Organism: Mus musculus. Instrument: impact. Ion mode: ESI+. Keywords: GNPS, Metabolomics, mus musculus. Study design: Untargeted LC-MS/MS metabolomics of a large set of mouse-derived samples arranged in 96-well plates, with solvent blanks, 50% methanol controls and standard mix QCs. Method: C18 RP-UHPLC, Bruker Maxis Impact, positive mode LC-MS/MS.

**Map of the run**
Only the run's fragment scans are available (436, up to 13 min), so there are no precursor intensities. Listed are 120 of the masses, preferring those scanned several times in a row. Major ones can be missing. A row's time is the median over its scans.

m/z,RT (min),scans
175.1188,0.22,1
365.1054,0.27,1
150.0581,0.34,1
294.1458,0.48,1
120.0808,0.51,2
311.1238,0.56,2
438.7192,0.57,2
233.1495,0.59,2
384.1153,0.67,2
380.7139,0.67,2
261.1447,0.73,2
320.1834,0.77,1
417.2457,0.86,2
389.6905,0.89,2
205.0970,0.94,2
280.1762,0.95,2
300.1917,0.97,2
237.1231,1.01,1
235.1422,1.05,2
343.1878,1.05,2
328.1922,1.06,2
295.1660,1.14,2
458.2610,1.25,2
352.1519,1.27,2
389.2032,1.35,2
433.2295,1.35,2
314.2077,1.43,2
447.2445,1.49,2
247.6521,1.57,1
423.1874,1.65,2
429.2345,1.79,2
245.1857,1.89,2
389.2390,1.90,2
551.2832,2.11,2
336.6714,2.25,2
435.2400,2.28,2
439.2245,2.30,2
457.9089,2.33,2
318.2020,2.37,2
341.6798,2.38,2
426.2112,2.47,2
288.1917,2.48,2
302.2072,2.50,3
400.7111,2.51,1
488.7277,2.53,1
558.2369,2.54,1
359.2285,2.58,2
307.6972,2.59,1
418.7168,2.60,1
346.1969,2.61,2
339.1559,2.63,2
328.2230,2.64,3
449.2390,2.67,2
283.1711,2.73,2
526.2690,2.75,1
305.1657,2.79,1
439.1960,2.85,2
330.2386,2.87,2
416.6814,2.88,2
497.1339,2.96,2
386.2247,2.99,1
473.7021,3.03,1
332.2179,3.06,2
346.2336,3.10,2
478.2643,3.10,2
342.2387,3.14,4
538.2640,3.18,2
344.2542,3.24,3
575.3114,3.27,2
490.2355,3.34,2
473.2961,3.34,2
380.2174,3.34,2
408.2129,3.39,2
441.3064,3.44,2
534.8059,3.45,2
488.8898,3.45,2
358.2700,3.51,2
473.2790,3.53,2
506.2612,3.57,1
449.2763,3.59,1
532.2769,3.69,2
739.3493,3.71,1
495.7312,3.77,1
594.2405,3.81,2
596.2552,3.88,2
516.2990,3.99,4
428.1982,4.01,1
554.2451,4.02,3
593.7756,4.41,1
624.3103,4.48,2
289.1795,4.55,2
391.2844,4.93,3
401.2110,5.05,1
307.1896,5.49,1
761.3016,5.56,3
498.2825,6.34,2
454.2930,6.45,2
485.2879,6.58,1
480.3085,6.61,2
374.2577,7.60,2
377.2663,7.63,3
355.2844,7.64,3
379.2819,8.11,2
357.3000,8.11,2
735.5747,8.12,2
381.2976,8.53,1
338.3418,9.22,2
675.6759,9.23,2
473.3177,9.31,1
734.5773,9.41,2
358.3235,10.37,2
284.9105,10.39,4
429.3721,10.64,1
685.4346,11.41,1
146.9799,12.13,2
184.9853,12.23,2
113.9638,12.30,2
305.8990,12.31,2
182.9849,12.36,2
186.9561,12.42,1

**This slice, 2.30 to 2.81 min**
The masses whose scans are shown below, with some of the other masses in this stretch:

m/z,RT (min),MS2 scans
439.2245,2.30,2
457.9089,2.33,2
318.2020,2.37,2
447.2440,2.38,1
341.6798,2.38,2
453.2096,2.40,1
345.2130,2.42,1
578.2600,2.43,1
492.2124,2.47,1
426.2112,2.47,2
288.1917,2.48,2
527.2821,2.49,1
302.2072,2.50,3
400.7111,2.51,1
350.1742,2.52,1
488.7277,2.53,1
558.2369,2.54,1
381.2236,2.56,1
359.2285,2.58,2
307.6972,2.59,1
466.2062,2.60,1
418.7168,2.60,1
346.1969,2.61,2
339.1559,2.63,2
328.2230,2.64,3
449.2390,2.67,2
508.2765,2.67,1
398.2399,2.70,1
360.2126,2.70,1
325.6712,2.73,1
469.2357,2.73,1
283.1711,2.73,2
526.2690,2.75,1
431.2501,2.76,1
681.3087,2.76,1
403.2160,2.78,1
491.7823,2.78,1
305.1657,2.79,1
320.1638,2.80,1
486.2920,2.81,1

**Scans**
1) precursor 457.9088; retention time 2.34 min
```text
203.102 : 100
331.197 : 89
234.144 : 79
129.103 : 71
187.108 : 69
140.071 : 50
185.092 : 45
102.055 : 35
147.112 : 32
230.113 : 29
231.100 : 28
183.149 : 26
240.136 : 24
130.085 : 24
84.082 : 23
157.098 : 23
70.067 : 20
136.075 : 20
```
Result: Low-mass fragments fit 140.071 C7H10NO2+, 102.055 C4H8NO2+.

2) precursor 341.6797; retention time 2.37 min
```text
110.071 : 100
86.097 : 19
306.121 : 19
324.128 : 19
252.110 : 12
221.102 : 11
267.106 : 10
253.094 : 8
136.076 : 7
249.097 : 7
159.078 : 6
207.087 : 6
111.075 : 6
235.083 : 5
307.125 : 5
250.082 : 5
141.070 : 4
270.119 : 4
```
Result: Low-mass fragments fit 136.076 C8H10NO+, 110.071 C5H8N3+. Commonly read as 110.071 (histidine immonium), though other structures fit.

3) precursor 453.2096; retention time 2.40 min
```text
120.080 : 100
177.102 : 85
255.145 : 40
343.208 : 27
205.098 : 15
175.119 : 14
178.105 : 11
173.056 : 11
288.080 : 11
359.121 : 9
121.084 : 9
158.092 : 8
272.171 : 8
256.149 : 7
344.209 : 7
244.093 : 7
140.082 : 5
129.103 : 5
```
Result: Low-mass fragments fit 173.056 C6H9N2O4+, 158.092 C6H12N3O2+, 140.082 C6H10N3O+. Formula candidates: C19H29N6O7+ 0.11.

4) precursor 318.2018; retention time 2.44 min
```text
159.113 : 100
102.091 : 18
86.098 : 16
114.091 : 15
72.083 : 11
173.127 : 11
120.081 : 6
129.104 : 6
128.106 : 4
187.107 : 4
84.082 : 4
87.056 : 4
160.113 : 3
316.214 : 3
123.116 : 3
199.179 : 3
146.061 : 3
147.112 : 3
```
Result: Ion C14H28N3O5+, likely [M+H]+ of C14H27N3O5; structure open. Likely class: Carboxylic acids and derivatives. A better scan would help confirm this.
Candidates for C14H27N3O5 [M+H]+, with the chance of each:
  Ser-Val-Leu, CC(C)CC(NC(=O)C(NC(=O)C(N)CO)C(C)C)C(=O)O 6%
  Ser-Val-Ile, CCC(C)C(NC(=O)C(NC(=O)C(N)CO)C(C)C)C(=O)O 4%
  none of these 90%
Annotated peaks:
  84.082 C5H10N+
  102.091 C5H12NO+
  114.091 C6H12NO+
  159.113 C7H15N2O2+ loss of C7H13NO3

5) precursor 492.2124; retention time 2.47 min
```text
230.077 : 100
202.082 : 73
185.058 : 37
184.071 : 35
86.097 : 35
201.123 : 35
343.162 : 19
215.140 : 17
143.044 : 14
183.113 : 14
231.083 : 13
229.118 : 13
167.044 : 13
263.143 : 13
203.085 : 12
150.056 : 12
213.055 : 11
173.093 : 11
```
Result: Unassigned.

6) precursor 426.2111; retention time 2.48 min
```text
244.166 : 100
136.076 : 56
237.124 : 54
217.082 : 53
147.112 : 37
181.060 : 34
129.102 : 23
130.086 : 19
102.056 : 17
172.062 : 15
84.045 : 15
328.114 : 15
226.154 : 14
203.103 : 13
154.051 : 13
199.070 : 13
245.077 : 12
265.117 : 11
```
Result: Low-mass fragments fit 172.062 C8H6N5+, 136.076 C8H10NO+, 130.086 C6H12NO2+. Commonly read as 136.076 (tyrosine immonium), though other structures fit.

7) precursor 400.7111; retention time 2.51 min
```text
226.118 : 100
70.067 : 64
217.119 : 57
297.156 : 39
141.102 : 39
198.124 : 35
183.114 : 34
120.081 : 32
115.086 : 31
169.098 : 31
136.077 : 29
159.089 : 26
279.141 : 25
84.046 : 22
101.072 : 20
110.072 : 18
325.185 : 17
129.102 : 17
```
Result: Low-mass fragments fit 115.086 C5H11N2O+, 101.072 C4H9N2O+.

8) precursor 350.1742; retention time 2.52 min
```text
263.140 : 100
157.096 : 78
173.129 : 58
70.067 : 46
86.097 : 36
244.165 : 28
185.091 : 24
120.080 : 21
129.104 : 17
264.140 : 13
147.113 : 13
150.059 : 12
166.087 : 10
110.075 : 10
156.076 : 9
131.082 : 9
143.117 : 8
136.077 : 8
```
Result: Ion formula probably C14H28N3O5S+. A better scan would help confirm this.
Candidates for C14H27N3O5S [M+H]+, with the chance of each:
  Ser-Met-Leu, CSCCC(NC(=O)C(N)CO)C(=O)NC(CC(C)C)C(=O)O 7%
  Ser-Met-Ile, CCC(C)C(NC(=O)C(CCSC)NC(=O)C(N)CO)C(=O)O 3%
  none of these 90%
Annotated peaks:
  86.097 C5H12N+
  131.082 C5H11N2O2+
  143.117 C7H15N2O+
  147.113 C6H15N2O2+
  150.059 C5H12NO2S+
  156.076 C6H10N3O2+ loss of C8H18O3S
  157.096 C7H13N2O2+ loss of C7H15NO3S
  166.087 C9H12NO2+
  173.129 C8H17N2O2+ loss of C6H11NO3S
  185.091 C8H13N2O3+ loss of C6H15NO2S
  244.165 C11H22N3O3+ loss of C3H6O2S
  263.140 C14H19N2O3+

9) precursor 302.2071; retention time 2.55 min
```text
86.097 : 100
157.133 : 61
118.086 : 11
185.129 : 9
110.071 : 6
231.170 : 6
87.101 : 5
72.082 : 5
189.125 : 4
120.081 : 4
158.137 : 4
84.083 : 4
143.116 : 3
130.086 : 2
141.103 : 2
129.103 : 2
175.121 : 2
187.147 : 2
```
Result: [M+H]+ of C14H27N3O4; a weak lead is Ala-Ile-Val, CCC(C)C(NC(=O)C(C)N)C(=O)NC(C(=O)O)C(C)C or something close to it.
Annotated peaks:
  86.097 C5H12N+
  110.071 C5H8N3+ loss of C9H20O4
  118.086 C5H12NO2+ loss of C9H16N2O2
  157.133 C8H17N2O+ loss of C6H11NO3
  231.170 C11H23N2O3+ loss of C3H5NO

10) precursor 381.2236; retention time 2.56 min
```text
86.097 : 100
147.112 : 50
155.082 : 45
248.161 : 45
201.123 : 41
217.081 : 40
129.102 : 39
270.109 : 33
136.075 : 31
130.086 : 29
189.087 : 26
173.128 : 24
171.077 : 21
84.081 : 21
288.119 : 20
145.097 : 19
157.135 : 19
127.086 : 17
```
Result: Low-mass fragments fit 155.082 C7H11N2O2+, 147.112 C6H15N2O2+, 145.097 C6H13N2O2+, 86.097 C5H12N+, 84.081 C5H10N+. Commonly read as 86.097 (leucine or isoleucine immonium), 84.081 (lysine or pipecolate immonium), though other structures fit. Formula candidates: C16H33N2O8+ 0.09.

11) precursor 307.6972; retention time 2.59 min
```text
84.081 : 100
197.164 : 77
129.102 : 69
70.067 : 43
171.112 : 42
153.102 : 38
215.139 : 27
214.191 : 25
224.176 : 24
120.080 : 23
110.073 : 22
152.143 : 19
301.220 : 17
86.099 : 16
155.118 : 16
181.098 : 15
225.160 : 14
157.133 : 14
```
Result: Low-mass fragments fit 84.081 C5H10N+. Commonly read as 84.081 (lysine or pipecolate immonium), though other structures fit.

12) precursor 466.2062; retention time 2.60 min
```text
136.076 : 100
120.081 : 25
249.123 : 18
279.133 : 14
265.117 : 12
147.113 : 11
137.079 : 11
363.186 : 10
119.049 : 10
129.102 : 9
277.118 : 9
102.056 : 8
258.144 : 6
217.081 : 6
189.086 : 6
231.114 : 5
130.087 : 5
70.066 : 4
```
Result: Low-mass fragments fit 147.113 C6H15N2O2+, 136.076 C8H10NO+. Commonly read as 136.076 (tyrosine immonium), though other structures fit.

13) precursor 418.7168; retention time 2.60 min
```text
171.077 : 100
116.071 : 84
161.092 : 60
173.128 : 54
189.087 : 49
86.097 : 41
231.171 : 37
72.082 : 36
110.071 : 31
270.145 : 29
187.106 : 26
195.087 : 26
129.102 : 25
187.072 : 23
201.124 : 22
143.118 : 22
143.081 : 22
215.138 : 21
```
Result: Low-mass fragments fit 161.092 C6H13N2O3+, 143.118 C7H15N2O+, 143.081 C6H11N2O2+, 116.071 C5H10NO2+, 110.071 C5H8N3+, 86.097 C5H12N+. Commonly read as 110.071 (histidine immonium), 86.097 (leucine or isoleucine immonium), though other structures fit.

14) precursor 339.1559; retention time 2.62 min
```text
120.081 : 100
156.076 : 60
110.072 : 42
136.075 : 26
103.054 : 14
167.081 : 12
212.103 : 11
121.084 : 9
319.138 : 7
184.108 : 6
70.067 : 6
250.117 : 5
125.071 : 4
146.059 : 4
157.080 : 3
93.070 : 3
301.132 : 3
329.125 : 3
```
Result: Low-mass fragments fit 156.076 C6H10N3O2+, 103.054 C8H7+. Formula candidates: C17H19N6O2+ 0.11.

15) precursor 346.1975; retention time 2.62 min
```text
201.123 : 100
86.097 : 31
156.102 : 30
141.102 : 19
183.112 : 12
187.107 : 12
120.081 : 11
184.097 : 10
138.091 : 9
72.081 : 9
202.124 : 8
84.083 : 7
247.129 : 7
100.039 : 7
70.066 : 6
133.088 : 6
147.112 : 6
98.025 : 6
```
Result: Ion C15H28N3O6+, likely [M+H]+ of C15H27N3O6; structure open. A better scan would help confirm this.
Annotated peaks:
  72.081 C4H10N+
  100.039 C4H6NO2+
  138.091 C8H12NO+
  141.102 C7H13N2O+
  147.112 C6H15N2O2+ loss of C9H13NO4
  156.102 C8H14NO2+ loss of C7H14N2O4
  183.112 C9H15N2O2+ loss of C6H13NO4
  184.097 C9H14NO3+ loss of C6H14N2O3
  187.107 C8H15N2O3+ loss of C7H13NO3
  201.123 C9H17N2O3+ loss of C6H11NO3
  247.129 C10H19N2O5+ loss of C5H9NO

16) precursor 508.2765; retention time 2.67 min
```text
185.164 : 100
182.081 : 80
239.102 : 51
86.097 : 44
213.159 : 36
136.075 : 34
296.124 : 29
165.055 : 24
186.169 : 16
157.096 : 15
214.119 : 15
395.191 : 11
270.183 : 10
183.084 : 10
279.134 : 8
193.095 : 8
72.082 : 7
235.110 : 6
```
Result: Ion C24H38N5O7+, likely [M+H]+ of C24H37N5O7; structure open.
Candidates for C24H37N5O7 [M+H]+, with the chance of each:
  CC(C)CC(N)C(=O)NC(C(=O)NCC(=O)NCC(=O)NC(Cc1ccc(O)cc1)C(=O)O)C(C)C (in silico) 8%
  CCC(C)C(N)C(=O)NC(C(=O)NCC(=O)NCC(=O)NC(Cc1ccc(O)cc1)C(=O)O)C(C)C (in silico) 3%
  none of these 89%
Annotated peaks:
  86.097 C5H12N+
  136.075 C8H10NO+
  157.096 C7H13N2O2+
  165.055 C9H9O3+
  182.081 C9H12NO3+
  185.164 C10H21N2O+
  213.159 C11H21N2O2+
  214.119 C9H16N3O3+
  239.102 C11H15N2O4+
  279.134 C14H19N2O4+
  296.124 C13H18N3O5+
  395.191 C18H27N4O6+ loss of C6H11NO

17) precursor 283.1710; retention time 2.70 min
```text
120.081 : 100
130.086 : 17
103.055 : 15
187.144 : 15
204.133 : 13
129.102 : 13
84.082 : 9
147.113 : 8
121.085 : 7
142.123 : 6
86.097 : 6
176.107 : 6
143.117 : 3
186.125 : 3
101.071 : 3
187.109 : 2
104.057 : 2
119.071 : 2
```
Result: Low-mass fragments fit 103.055 C8H7+, 86.097 C5H12N+.

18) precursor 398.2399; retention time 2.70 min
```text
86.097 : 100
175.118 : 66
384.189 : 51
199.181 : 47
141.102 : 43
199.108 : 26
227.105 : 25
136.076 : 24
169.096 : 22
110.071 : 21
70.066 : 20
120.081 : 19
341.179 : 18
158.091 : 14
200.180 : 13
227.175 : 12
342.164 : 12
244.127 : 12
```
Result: Low-mass fragments fit 141.102 C7H13N2O+, 136.076 C8H10NO+, 110.071 C5H8N3+. Commonly read as 136.076 (tyrosine immonium), 110.071 (histidine immonium), though other structures fit.

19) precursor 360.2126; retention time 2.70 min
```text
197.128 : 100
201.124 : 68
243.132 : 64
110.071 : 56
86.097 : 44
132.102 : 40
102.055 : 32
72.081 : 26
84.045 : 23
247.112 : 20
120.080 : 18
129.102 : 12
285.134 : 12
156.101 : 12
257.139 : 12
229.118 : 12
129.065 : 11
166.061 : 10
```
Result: Ion C16H30N3O6+, likely [M+H]+ of C16H29N3O6; structure open.
Candidates for C16H29N3O6 [M+H]+, with the chance of each:
  Val-Glu-Leu, CC(C)CC(NC(=O)C(CCC(=O)O)NC(=O)C(N)C(C)C)C(=O)O 11%
  Glu-Leu-Val, CC(C)CC(NC(=O)C(N)CCC(=O)O)C(=O)NC(C(=O)O)C(C)C 6%
  Val-Glu-Ile, CCC(C)C(NC(=O)C(CCC(=O)O)NC(=O)C(N)C(C)C)C(=O)O 6%
  Glu-Val-Leu, CC(C)CC(NC(=O)C(NC(=O)C(N)CCC(=O)O)C(C)C)C(=O)O 4%
  Glu-Ile-Val, CCC(C)C(NC(=O)C(N)CCC(=O)O)C(=O)NC(C(=O)O)C(C)C 3%
  none of these 70%
Annotated peaks:
  72.081 C4H10N+
  84.045 C4H6NO+
  86.097 C5H12N+
  102.055 C4H8NO2+
  110.071 C5H8N3+
  129.065 C5H9N2O2+
  132.102 C6H14NO2+
  156.101 C8H14NO2+
  166.061 C7H8N3O2+
  197.128 C10H17N2O2+ loss of C6H13NO4
  201.124 C9H17N2O3+ loss of C7H13NO3
  229.118 C10H17N2O4+ loss of C6H13NO2
  257.139 C13H21O5+ loss of C3H9N3O
  285.134 C14H21O6+ loss of C2H9N3

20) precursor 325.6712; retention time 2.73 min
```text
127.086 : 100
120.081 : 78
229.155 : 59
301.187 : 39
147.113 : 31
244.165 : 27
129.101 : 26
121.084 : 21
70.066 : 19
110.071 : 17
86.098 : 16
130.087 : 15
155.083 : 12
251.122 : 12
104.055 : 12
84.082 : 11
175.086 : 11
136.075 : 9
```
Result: Low-mass fragments fit 110.071 C5H8N3+. Commonly read as 110.071 (histidine immonium), though other structures fit.

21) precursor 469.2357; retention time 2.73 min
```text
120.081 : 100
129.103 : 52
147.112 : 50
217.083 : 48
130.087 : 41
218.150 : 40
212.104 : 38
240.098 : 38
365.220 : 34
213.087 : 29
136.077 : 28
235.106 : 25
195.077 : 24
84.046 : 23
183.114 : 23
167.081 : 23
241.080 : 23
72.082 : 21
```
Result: Low-mass fragments fit 147.112 C6H15N2O2+.

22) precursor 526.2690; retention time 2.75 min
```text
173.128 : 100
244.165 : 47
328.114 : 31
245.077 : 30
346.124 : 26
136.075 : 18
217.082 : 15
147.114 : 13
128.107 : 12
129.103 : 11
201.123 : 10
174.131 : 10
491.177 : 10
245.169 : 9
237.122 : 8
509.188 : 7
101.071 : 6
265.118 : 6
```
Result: Low-mass fragments fit 173.128 C8H17N2O2+, 136.075 C8H10NO+, 128.107 C7H14NO+, 101.071 C4H9N2O+. Commonly read as 136.075 (tyrosine immonium), though other structures fit.

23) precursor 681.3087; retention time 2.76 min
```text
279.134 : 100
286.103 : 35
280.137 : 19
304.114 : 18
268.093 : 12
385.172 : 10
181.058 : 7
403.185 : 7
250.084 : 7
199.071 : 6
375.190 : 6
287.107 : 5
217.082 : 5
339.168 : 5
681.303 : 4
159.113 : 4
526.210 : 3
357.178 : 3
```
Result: Ion C30H45N6O12+, likely [M+H]+ of C30H44N6O12; structure open. Likely class: Polypeptides.
Candidates for C30H44N6O12 [M+H]+, with the chance of each:
  CC(C)C(NC(=O)C(CO)NC(=O)C(CO)NC(=O)C(N)CCC(=O)O)C(=O)N1CCCC1C(=O)NC(Cc1ccc(O)cc1)C(=O)O (in silico) 17%
  none of these 83%
Annotated peaks:
  199.071 C8H11N2O4+
  217.082 C8H13N2O5+
  268.093 C11H14N3O5+
  279.134 C14H19N2O4+
  286.103 C11H16N3O6+
  304.114 C11H18N3O7+
  385.172 C16H25N4O7+
  681.303 precursor

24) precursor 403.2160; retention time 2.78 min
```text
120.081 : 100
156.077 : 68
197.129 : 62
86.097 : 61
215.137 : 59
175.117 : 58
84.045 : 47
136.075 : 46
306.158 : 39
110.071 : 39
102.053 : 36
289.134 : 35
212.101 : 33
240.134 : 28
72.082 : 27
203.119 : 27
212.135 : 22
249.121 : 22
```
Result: Low-mass fragments fit 156.077 C6H10N3O2+, 110.071 C5H8N3+. Commonly read as 110.071 (histidine immonium), though other structures fit.

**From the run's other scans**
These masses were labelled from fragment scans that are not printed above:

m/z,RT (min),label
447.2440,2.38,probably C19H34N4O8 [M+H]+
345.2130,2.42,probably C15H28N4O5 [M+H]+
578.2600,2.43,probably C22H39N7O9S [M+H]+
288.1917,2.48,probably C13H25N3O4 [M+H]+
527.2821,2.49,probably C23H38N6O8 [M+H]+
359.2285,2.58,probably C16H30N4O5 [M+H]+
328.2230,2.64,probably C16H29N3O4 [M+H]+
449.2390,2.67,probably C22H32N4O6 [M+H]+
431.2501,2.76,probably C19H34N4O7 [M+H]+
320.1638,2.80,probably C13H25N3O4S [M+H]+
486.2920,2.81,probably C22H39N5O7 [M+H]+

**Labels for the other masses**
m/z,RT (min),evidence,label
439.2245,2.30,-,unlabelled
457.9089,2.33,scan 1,unlabelled
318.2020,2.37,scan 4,probably C14H27N3O5 [M+H]+
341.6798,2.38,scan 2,unlabelled
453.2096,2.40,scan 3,unlabelled
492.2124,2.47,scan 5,unlabelled
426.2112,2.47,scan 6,unlabelled
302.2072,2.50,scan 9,"tentatively Ala-Ile-Val or an isomer, C14H27N3O4 [M+H]+"
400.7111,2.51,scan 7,unlabelled
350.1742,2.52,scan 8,tentatively C14H28N3O5S+
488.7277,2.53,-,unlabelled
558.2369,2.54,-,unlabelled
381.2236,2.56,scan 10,unlabelled
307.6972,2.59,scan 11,unlabelled
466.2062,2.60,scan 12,unlabelled
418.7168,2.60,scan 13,unlabelled
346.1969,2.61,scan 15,probably C15H27N3O6 [M+H]+
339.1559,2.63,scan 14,unlabelled
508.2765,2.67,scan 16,probably C24H37N5O7 [M+H]+
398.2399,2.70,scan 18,unlabelled
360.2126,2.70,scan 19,probably C16H29N3O6 [M+H]+
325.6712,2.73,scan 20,unlabelled
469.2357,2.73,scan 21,unlabelled
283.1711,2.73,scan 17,unlabelled
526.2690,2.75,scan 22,unlabelled
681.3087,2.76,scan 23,probably C30H44N6O12 [M+H]+
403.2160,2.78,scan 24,unlabelled
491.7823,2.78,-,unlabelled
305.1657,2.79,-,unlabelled